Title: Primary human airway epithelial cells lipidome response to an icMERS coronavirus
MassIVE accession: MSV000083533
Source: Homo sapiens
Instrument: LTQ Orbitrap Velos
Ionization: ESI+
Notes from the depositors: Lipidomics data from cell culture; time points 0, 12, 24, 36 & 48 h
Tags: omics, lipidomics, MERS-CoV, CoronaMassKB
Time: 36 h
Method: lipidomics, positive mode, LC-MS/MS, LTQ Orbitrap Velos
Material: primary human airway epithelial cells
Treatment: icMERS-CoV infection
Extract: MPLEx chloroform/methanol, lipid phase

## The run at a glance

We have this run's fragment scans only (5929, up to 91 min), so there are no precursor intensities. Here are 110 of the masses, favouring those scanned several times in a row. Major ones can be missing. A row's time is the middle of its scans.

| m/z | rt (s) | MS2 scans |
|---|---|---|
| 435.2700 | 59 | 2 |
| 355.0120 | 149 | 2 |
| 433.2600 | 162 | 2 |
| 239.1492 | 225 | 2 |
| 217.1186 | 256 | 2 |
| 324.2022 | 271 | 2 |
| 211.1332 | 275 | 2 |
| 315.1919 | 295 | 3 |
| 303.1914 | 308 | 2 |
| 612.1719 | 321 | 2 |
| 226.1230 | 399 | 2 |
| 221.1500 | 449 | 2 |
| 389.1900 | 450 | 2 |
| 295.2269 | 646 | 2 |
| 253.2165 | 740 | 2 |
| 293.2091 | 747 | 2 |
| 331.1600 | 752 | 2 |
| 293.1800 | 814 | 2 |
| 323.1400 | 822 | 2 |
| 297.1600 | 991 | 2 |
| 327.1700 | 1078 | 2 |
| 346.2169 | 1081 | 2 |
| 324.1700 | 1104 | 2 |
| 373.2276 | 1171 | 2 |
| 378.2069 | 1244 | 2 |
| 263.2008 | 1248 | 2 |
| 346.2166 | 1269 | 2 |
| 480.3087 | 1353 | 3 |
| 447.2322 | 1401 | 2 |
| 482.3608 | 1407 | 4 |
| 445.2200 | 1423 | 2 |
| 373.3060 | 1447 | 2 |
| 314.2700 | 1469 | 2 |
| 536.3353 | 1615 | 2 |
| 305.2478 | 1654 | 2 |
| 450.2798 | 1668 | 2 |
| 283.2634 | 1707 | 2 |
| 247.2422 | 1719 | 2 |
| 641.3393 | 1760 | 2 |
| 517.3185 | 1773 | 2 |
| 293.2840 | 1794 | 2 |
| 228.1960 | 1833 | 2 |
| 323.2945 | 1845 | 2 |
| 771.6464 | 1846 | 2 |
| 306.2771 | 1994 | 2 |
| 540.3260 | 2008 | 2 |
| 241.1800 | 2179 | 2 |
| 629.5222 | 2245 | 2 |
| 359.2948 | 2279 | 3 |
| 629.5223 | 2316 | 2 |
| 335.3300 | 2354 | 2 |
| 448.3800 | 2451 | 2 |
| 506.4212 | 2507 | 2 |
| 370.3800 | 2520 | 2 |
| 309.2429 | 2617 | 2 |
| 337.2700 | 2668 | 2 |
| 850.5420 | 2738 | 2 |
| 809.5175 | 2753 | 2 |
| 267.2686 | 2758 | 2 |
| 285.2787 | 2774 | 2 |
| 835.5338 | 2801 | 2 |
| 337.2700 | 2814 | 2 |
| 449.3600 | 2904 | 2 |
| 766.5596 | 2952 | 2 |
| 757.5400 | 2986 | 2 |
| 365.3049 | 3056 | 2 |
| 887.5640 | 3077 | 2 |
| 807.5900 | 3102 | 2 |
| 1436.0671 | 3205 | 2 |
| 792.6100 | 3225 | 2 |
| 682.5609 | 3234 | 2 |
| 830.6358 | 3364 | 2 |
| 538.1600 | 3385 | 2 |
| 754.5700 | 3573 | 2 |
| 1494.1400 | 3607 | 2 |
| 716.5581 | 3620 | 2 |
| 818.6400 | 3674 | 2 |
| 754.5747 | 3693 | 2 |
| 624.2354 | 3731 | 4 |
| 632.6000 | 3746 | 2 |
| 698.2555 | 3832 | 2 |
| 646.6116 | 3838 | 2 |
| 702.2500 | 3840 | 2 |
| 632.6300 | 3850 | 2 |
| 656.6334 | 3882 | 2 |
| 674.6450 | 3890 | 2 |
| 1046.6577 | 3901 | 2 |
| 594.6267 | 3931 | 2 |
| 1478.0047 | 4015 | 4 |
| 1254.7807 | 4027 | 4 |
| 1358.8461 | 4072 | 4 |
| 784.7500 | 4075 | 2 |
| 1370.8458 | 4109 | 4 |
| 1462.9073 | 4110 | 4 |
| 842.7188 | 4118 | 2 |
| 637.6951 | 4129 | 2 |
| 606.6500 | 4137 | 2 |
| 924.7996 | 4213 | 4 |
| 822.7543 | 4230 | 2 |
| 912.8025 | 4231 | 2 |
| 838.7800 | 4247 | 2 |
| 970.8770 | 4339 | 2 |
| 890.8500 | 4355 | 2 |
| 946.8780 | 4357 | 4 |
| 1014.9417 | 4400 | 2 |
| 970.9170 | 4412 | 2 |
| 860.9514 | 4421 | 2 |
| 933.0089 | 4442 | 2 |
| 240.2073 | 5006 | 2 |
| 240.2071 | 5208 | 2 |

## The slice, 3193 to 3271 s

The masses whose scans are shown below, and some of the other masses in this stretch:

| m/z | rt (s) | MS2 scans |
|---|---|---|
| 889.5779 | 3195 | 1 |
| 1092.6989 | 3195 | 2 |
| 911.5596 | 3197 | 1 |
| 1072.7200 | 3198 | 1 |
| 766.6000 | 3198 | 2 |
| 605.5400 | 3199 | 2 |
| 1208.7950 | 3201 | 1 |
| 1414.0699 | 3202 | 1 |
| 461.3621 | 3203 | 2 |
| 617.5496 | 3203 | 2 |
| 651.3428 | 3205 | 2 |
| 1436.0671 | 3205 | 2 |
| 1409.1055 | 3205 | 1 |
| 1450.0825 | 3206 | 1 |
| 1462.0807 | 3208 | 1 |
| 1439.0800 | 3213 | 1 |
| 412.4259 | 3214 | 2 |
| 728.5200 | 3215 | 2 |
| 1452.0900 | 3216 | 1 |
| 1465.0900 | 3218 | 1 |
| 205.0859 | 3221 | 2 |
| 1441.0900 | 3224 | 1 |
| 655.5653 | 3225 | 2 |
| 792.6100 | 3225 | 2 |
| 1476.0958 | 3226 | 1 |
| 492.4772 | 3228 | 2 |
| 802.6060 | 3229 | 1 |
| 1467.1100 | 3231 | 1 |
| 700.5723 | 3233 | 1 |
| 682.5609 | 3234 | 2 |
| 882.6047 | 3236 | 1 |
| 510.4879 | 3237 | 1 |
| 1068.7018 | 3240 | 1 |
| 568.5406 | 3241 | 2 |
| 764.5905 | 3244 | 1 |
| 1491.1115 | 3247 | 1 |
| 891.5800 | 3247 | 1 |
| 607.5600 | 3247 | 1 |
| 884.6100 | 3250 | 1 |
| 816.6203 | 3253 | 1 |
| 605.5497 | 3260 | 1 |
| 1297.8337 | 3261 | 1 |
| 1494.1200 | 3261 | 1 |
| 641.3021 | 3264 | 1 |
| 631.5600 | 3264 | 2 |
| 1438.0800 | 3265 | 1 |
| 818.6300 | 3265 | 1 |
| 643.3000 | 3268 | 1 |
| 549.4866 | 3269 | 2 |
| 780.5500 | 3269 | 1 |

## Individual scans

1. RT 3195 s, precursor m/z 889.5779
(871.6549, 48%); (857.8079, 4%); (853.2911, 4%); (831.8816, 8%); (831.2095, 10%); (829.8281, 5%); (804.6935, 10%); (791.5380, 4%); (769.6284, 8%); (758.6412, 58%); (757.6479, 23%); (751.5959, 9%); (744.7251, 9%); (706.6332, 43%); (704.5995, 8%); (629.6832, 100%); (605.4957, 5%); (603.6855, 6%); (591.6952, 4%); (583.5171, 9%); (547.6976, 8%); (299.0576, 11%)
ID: Ion formula probably C47H86O13P+. Another ion of the same compound would help confirm this. Much of the strong signal is not assigned to this ion.

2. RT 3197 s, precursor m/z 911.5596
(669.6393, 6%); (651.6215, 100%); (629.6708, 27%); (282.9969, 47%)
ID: Ion formula probably C47H85NaO13P+. This scan alone may not settle the call.

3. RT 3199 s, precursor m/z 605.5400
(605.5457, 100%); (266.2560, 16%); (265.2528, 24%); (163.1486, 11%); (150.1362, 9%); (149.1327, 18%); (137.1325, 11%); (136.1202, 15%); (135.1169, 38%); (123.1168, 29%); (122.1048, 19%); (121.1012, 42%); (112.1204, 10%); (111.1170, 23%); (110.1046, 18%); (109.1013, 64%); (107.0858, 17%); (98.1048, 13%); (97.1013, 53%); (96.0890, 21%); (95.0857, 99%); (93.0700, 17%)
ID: Tentative formulas, best first: C41H69N2O+, score 0.14. Small ions: 163.1486 C12H19+, 149.1327 C11H17+, 137.1325 C10H17+, 135.1169 C10H15+, 123.1168 C9H15+, 121.1012 C9H13+, 111.1170 C8H15+, 109.1013 C8H13+, 107.0858 C8H11+, 97.1013 C7H13+, 95.0857 C7H11+, 93.0700 C7H9+.

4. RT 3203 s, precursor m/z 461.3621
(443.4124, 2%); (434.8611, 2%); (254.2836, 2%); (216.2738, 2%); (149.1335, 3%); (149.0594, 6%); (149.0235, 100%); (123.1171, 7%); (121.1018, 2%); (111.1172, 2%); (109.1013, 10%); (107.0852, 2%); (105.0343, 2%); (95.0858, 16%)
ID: Ion formula C29H49O4+; adduct and structure open. Confidence 0.98. Likely class: Benzene and substituted derivatives.
Peak assignments: 95.0858 C7H11+; 109.1013 C8H13+; 123.1171 C9H15+; 149.0235 C8H5O3+; 149.0594 C9H9O2+

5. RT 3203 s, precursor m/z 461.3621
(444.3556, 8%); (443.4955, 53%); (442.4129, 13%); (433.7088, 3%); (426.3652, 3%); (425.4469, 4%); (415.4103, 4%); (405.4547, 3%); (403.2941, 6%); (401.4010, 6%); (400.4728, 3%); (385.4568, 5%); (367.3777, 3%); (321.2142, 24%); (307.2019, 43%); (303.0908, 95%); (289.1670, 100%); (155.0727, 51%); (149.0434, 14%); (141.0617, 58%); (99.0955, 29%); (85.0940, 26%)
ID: Ion formula C29H49O4+; adduct and structure open. This scan alone may not settle the call. Much of the strong signal is not assigned to this ion.

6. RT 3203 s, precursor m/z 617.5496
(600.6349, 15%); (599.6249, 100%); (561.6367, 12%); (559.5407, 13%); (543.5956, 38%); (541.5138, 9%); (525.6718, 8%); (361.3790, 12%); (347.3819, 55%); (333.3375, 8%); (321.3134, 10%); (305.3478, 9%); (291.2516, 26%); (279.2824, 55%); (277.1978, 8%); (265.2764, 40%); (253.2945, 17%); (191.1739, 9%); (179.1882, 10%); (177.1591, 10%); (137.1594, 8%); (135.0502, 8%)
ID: Ion formula C40H73O4+; adduct and structure open. This scan alone may not settle the call.

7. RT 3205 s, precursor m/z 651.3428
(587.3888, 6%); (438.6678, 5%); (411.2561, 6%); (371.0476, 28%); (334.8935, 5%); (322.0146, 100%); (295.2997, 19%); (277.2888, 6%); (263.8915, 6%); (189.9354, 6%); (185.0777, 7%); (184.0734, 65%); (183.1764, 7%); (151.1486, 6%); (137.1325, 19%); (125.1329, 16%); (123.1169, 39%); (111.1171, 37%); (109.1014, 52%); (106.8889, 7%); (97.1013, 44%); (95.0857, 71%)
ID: Small ions: 151.1486 C11H19+, 137.1325 C10H17+, 125.1329 C9H17+, 123.1169 C9H15+, 111.1171 C8H15+, 109.1014 C8H13+, 97.1013 C7H13+, 95.0857 C7H11+.

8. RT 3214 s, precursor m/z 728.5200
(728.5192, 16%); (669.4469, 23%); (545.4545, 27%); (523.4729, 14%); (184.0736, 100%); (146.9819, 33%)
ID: Ion formula probably C38H76NNaO8P+. Confidence 0.87. Likely class: Glycerophospholipids.
Peak assignments: 146.9819 C2H5NaO4P+; 669.4469 C35H67NaO8P+ loss of C3H9N; 728.5192 C38H76NNaO8P+ (precursor)

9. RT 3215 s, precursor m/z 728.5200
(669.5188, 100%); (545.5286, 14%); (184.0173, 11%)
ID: C38H76NNaO8P+; most likely C38H76NO8P as [M+Na]+. No structure assigned. Confidence 0.74. Likely class: Glycerophospholipids. This scan alone may not settle the call.
Peak assignments: 669.5188 C37H75NaO6P+ loss of CHNO2

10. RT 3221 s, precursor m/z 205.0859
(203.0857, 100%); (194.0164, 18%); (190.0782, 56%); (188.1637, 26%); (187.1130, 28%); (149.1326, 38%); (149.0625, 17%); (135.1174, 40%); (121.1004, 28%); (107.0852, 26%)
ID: Small ions: 107.0852 C8H11+.

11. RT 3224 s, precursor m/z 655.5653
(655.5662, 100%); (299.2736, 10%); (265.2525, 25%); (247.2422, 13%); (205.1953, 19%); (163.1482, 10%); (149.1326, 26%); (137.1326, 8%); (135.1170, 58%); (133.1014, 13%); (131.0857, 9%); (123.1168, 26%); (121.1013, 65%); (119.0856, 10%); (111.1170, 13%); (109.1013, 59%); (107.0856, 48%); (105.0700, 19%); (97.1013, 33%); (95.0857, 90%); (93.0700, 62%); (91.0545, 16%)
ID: C43H75O4+; most likely C43H76O5 as [M+H-H2O]+. No structure assigned. Confidence 0.75.
Peak assignments: 91.0545 C7H7+; 93.0700 C7H9+; 95.0857 C7H11+; 97.1013 C7H13+; 105.0700 C8H9+; 107.0856 C8H11+; 109.1013 C8H13+; 111.1170 C8H15+; 119.0856 C9H11+; 121.1013 C9H13+; 123.1168 C9H15+; 131.0857 C10H11+; 133.1014 C10H13+; 135.1170 C10H15+; 137.1326 C10H17+; 149.1326 C11H17+; 163.1482 C12H19+; 205.1953 C15H25+; 247.2422 C18H31+; 265.2525 C18H33O+; 299.2736 C22H35+; 655.5662 C43H75O4+ (precursor)

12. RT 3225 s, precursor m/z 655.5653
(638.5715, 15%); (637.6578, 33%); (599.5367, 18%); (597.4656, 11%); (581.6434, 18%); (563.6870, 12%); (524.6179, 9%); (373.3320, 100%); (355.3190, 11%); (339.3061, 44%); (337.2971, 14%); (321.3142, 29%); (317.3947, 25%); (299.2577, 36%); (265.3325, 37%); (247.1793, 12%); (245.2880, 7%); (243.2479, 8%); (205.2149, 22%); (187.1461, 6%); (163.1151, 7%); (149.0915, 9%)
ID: Ion formula probably C43H75O4+. Confidence 0.63.
Peak assignments: 299.2577 C18H35O3+; 321.3142 C22H41O+; 339.3061 C25H39+; 355.3190 C22H43O3+; 373.3320 C22H45O4+; 599.5367 C40H71O3+ loss of C3H4O

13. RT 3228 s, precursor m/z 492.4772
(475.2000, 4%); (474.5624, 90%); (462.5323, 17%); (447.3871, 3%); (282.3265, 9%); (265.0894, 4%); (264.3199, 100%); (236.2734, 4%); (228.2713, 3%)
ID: Ion formula C32H62NO2+; adduct and structure open. This scan alone may not settle the call. Much of the strong signal is not assigned to this ion.

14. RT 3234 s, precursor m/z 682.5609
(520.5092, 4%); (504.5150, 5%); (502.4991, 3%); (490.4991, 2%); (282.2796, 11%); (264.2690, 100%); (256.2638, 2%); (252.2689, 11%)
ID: Probably HexCer 34:1;O2, C40H77NO8, as [M+H-H2O]+. Confidence 0.73.
Peak assignments: 252.2689 C17H34N+; 264.2690 C18H34N+; 282.2796 C18H36NO+; 504.5150 C34H66NO+

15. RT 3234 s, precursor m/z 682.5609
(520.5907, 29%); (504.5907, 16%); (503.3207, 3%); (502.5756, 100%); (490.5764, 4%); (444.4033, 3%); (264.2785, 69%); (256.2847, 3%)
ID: Ion formula C40H76NO7+; adduct and structure open. This scan alone may not settle the call. Much of the strong signal is not assigned to this ion.

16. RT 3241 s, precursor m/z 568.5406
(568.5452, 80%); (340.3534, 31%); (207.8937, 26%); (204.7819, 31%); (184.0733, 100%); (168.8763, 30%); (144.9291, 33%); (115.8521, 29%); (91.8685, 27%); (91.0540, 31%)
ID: Likely inorganic or metal-containing ion. Confidence 0.65.

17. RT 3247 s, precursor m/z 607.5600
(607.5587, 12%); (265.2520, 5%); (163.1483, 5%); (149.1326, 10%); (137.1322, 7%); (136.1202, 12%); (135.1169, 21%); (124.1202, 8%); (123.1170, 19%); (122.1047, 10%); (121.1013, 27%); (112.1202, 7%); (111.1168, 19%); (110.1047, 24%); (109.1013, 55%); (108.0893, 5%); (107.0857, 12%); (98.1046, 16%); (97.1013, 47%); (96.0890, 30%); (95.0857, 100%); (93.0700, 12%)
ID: Small ions: 149.1326 C11H17+, 137.1322 C10H17+, 135.1169 C10H15+, 123.1170 C9H15+, 121.1013 C9H13+, 111.1168 C8H15+, 109.1013 C8H13+, 107.0857 C8H11+, 97.1013 C7H13+, 95.0857 C7H11+, 93.0700 C7H9+.

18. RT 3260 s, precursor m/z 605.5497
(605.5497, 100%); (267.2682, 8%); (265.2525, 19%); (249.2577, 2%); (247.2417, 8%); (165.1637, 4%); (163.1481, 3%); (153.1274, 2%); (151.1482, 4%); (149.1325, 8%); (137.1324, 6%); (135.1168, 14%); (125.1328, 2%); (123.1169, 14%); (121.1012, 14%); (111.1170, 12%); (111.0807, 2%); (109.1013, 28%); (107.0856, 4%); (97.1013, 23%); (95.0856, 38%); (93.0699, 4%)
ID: Ion formula C39H73O4+; adduct and structure open. Confidence 1.00. Likely class: Glycerolipids.
Peak assignments: 93.0699 C7H9+; 95.0856 C7H11+; 97.1013 C7H13+; 107.0856 C8H11+; 109.1013 C8H13+; 111.0807 C7H11O+; 111.1170 C8H15+; 121.1012 C9H13+; 123.1169 C9H15+; 125.1328 C9H17+; 135.1168 C10H15+; 137.1324 C10H17+; 149.1325 C11H17+; 151.1482 C11H19+; 153.1274 C10H17O+; 163.1481 C12H19+; 165.1637 C12H21+; 247.2417 C18H31+; 249.2577 C18H33+; 265.2525 C18H33O+; 267.2682 C18H35O+; 605.5497 C39H73O4+ (precursor)

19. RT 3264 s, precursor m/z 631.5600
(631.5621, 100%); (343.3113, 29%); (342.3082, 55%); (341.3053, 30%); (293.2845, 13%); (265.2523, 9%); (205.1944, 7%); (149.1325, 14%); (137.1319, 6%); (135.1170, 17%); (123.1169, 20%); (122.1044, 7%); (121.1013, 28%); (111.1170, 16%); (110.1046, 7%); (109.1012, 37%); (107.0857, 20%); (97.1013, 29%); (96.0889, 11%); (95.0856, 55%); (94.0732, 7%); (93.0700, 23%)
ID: Tentative formulas, best first: C40H75N2OS+, score 0.75. Under C40H75N2OS+: assigned product ions: 343.3113 C23H39N2+, 293.2845 C20H37O+, 265.2523 C18H33O+, 205.1944 C15H25+, 149.1325 C11H17+, 137.1319 C10H17+, 135.1170 C10H15+, 123.1169 C9H15+, 121.1013 C9H13+, 111.1170 C8H15+, 109.1012 C8H13+, 107.0857 C8H11+, 97.1013 C7H13+, 95.0856 C7H11+, 93.0700 C7H9+.

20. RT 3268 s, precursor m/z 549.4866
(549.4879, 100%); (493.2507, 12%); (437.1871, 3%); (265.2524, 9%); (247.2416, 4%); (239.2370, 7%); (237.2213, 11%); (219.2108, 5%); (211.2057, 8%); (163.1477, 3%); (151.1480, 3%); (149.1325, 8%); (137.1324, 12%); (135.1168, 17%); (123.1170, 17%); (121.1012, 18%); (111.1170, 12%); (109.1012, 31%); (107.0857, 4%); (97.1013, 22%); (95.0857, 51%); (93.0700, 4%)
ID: C35H65O4+; most likely C35H66O5 as [M+H-H2O]+. No structure assigned. Confidence 0.92. Likely class: Glycerolipids.
Peak assignments: 93.0700 C7H9+; 95.0857 C7H11+; 97.1013 C7H13+; 107.0857 C8H11+; 109.1012 C8H13+; 111.1170 C8H15+; 121.1012 C9H13+; 123.1170 C9H15+; 135.1168 C10H15+; 137.1324 C10H17+; 149.1325 C11H17+; 151.1480 C11H19+; 163.1477 C12H19+; 211.2057 C14H27O+; 219.2108 C16H27+; 237.2213 C16H29O+; 239.2370 C16H31O+; 247.2416 C18H31+; 265.2524 C18H33O+; 549.4879 C35H65O4+ (precursor)

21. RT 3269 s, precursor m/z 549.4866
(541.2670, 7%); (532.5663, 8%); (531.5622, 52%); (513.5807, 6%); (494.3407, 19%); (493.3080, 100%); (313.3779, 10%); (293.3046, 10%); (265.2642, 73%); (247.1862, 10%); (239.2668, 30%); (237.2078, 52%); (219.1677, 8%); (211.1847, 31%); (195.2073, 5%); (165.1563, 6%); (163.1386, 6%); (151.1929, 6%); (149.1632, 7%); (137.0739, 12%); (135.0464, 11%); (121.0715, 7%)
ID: Ion formula C35H65O4+; adduct and structure open. This scan alone may not settle the call.

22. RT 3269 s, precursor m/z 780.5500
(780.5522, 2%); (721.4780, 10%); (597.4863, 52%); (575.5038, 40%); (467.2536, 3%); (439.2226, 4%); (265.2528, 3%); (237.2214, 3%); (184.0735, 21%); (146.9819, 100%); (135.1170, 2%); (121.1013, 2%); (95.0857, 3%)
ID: C42H80NNaO8P+; most likely C42H80NO8P as [M+Na]+. No structure assigned. Confidence 0.82. Likely class: Glycerophospholipids.
Peak assignments: 146.9819 C2H5NaO4P+; 721.4780 C39H71NaO8P+ loss of C3H9N; 780.5522 C42H80NNaO8P+ (precursor)

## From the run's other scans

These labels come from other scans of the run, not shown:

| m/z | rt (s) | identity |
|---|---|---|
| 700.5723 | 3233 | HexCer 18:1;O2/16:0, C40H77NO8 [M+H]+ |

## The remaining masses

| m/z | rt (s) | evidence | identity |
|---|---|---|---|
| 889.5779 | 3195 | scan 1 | tentatively C47H86O13P+ (the spectrum may be mixed) |
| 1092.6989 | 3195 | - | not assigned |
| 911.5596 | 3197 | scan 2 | tentatively C47H85NaO13P+ |
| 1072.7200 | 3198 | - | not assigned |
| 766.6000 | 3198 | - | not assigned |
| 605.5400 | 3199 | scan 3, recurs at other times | not assigned (perhaps background, or a peak's tail) |
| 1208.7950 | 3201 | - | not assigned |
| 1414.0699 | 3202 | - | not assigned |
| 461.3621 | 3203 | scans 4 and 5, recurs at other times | C29H49O4+ (perhaps background, or a peak's tail) |
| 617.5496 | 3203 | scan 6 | probably C40H73O4+ |
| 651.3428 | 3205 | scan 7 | not assigned |
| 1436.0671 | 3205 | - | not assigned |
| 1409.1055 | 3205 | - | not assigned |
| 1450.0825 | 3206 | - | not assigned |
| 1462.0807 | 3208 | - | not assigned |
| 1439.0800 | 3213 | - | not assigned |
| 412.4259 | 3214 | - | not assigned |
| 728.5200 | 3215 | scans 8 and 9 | probably C38H76NO8P [M+Na]+ |
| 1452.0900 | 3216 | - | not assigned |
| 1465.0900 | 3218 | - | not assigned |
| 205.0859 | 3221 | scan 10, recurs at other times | not assigned (perhaps background, or a peak's tail) |
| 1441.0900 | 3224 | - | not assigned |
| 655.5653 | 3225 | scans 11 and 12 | probably C43H76O5 [M+H-H2O]+ |
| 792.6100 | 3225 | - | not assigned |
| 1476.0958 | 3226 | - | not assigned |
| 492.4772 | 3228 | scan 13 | probably C32H62NO2+ (the spectrum may be mixed) |
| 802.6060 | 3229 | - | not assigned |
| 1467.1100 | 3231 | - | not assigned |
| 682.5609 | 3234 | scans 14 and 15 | likely HexCer 34:1;O2, C40H77NO8 [M+H-H2O]+ |
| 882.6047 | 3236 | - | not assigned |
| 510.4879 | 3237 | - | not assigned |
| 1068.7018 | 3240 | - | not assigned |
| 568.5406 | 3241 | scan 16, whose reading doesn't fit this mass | not assigned |
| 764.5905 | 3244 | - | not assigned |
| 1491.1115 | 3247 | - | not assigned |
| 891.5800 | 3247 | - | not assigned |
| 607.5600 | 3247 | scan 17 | not assigned |
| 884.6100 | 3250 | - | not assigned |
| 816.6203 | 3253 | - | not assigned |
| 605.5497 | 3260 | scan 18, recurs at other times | C39H73O4+ (perhaps background, or a peak's tail) |
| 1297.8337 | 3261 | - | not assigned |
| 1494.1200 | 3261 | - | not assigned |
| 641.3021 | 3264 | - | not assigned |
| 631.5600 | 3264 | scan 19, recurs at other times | not assigned (perhaps background, or a peak's tail) |
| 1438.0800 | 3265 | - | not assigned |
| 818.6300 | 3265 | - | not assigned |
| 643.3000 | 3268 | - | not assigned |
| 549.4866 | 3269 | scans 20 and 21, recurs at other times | probably C35H66O5 [M+H-H2O]+ (perhaps background, or a peak's tail) |
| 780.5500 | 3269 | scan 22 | probably C42H80NO8P [M+Na]+ |